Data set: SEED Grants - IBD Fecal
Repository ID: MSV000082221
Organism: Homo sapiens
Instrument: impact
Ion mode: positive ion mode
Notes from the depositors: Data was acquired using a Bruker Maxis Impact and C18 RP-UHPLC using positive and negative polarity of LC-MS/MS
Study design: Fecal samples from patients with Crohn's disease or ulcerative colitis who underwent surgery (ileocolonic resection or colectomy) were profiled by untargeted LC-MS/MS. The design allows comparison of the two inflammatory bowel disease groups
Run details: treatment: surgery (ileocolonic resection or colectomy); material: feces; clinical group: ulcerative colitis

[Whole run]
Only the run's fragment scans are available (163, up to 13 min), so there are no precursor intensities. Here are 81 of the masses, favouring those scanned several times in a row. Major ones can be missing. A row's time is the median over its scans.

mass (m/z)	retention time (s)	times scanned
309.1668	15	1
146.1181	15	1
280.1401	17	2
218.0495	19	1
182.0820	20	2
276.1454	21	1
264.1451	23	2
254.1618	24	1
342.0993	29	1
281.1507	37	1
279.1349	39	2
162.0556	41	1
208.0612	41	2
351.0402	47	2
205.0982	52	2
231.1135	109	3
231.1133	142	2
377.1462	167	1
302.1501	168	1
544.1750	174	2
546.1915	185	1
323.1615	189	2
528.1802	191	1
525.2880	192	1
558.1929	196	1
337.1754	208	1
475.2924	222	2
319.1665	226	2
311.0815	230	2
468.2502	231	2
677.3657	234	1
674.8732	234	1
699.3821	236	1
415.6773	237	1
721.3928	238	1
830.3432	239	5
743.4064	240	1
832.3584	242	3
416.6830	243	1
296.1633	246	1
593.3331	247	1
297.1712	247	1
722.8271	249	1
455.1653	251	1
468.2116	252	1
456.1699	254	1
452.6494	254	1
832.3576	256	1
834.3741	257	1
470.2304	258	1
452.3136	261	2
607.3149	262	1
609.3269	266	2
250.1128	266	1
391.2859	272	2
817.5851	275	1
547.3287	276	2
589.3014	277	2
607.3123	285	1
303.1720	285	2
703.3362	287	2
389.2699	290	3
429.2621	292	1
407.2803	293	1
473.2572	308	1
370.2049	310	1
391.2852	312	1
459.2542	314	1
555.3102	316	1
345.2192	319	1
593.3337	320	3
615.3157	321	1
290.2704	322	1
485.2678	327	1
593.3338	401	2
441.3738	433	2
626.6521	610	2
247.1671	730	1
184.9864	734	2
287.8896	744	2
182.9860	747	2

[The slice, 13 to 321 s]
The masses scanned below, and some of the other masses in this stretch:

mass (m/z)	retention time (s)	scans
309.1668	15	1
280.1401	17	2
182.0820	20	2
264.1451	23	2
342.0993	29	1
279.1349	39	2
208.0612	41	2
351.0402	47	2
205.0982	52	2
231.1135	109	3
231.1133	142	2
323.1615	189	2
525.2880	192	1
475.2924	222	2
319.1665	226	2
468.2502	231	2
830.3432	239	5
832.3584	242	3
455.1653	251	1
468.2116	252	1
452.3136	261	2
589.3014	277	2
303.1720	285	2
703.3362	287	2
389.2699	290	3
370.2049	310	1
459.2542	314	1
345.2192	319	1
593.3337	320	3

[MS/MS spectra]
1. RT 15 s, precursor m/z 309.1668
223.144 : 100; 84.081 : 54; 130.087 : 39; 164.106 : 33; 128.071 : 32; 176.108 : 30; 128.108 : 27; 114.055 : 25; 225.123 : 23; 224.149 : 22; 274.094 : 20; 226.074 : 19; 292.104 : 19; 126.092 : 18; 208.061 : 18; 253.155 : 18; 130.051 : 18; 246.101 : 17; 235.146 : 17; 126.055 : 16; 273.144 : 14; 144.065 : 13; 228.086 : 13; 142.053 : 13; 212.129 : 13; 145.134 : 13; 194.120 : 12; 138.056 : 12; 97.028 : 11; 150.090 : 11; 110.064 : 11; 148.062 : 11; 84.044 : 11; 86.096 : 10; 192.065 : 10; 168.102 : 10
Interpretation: C12H25N2O7+; most likely C12H24N2O7 as [M+H]+. No structure assigned.
Candidates for C12H24N2O7 [M+H]+, with the chance of each: fructosyl-lysine, NC(CCCCNCC(=O)C(O)C(O)C(O)CO)C(=O)O (0.31); NCCCCC(NCC1(O)OCC(O)C(O)C1O)C(=O)O (0.04); other (0.65)
Fragment ions: 84.044 C4H6NO+; 84.081 C5H10N+; 86.096 C5H12N+; 97.028 C5H5O2+; 114.055 C5H8NO2+; 126.055 C6H8NO2+; 126.092 C7H12NO+; 128.071 C6H10NO2+; 128.108 C7H14NO+; 130.051 C5H8NO3+; 130.087 C6H12NO2+; 138.056 C7H8NO2+; 142.053 C9H6N2+•; 145.134 C7H17N2O+; 168.102 C9H14NO2+; 176.108 C11H14NO+; 192.065 C10H10NO3+; 212.129 C11H18NO3+; 225.123 C11H17N2O3+; 273.144 C12H21N2O5+

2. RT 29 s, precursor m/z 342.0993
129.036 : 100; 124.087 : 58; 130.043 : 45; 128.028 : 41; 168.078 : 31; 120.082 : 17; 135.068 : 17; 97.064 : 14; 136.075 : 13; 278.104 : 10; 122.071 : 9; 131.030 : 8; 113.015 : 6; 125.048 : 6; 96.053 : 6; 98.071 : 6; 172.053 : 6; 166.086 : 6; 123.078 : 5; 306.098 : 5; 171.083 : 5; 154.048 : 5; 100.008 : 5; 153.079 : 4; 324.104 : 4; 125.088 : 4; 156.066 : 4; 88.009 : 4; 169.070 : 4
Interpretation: Low-mass fragments fit 124.087 C6H10N3+, 122.071 C6H8N3+, 120.082 C8H10N+, 98.071 C4H8N3+.

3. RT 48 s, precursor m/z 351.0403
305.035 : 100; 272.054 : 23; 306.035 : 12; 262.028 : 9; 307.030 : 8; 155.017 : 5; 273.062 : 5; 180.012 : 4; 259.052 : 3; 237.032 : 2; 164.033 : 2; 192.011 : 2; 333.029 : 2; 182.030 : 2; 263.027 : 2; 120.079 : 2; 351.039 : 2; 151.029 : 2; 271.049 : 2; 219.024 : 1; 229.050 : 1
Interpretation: Likely metal adduct ion.

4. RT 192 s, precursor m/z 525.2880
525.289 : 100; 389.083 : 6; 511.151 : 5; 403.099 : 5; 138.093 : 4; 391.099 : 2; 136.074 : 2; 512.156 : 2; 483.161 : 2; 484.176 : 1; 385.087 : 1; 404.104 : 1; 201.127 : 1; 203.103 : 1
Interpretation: Ion formula probably C22H46NaO12+. Another ion of the same compound would help confirm this.

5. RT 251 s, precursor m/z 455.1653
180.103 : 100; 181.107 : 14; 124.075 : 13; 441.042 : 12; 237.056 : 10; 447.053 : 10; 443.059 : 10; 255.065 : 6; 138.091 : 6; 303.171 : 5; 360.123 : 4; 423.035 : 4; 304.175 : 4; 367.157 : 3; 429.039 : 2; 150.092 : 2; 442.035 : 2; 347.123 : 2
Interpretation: Formula candidates: C24H27N2O5S+ 0.17.

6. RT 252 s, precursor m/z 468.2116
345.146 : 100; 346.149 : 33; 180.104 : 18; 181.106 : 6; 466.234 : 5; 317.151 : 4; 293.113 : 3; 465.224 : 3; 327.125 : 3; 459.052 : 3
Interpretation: Ion formula probably C25H30N3O6+.
Fragment ions: 345.146 C18H21N2O5+

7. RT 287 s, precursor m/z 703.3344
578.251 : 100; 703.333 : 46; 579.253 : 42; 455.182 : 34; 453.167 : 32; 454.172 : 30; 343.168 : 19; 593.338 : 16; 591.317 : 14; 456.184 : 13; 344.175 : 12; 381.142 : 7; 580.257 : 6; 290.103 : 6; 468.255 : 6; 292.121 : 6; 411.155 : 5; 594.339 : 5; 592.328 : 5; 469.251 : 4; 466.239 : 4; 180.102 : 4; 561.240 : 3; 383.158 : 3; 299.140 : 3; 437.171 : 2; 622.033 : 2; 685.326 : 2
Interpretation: Formula candidates: C38H47N4O9+ 0.11.

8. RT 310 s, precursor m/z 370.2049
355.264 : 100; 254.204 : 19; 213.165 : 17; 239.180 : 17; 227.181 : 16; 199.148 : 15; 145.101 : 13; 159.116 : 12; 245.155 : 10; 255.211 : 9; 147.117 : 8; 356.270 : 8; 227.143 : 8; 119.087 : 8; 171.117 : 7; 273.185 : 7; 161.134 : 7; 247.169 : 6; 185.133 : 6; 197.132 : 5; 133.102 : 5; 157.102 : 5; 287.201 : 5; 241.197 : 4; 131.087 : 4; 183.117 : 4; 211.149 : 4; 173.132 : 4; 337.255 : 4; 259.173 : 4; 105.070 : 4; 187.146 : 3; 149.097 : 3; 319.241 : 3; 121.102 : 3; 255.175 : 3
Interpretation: Ion formula probably C19H32NO4S+. This scan alone may not settle the call. Some main peaks are unassigned, so the spectrum may be mixed.

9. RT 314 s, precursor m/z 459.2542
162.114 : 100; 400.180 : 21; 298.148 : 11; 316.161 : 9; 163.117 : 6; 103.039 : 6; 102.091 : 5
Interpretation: Mass differences fit C3H9N to 400.180. Low-mass fragments fit 162.114 C7H16NO3+, 103.039 C4H7O3+.

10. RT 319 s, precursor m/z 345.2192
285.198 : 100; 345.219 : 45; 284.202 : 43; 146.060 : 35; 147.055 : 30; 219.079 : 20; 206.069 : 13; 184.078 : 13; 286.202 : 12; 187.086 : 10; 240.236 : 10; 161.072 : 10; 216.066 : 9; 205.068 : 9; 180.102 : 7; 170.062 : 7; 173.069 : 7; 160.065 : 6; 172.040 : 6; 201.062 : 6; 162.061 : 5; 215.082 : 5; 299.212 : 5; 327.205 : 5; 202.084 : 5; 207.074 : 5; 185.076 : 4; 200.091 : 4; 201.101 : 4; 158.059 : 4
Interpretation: C20H29N2O3+; most likely C20H28N2O3 as [M+H]+. No structure assigned.
Fragment ions: 146.060 C9H8NO+; 161.072 C9H9N2O+; 172.040 C10H6NO2+; 180.102 C10H14NO2+; 187.086 C11H11N2O+; 206.069 C10H10N2O3+•; 215.082 C12H11N2O2+; 216.066 C12H10NO3+; 284.202 C19H26NO+; 285.198 C18H25N2O+; 299.212 C19H27N2O+; 345.219 precursor

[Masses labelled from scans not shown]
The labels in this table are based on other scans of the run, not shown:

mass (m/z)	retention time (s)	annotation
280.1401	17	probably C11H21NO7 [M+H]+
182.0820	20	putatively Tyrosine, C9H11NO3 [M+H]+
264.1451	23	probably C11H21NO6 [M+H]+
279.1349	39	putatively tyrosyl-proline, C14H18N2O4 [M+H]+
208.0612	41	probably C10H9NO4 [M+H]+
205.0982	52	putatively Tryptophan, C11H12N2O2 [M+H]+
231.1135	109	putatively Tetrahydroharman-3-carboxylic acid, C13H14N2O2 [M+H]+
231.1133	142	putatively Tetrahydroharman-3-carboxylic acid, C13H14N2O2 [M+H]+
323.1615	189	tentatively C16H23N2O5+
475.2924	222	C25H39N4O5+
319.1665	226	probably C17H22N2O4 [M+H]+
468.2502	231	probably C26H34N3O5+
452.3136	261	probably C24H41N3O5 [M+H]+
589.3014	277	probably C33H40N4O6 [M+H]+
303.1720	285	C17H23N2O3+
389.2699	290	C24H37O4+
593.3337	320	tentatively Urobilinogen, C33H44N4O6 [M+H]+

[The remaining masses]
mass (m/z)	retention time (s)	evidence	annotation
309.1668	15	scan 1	probably C12H24N2O7 [M+H]+
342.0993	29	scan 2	unassigned
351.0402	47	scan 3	probably a metal adduct ion
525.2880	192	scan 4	tentatively C22H46NaO12+
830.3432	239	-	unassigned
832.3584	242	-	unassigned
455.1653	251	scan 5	unassigned
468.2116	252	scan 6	tentatively C25H30N3O6+
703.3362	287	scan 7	unassigned
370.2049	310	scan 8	tentatively C19H32NO4S+ (the spectrum may be mixed)
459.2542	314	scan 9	unassigned
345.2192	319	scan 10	probably C20H28N2O3 [M+H]+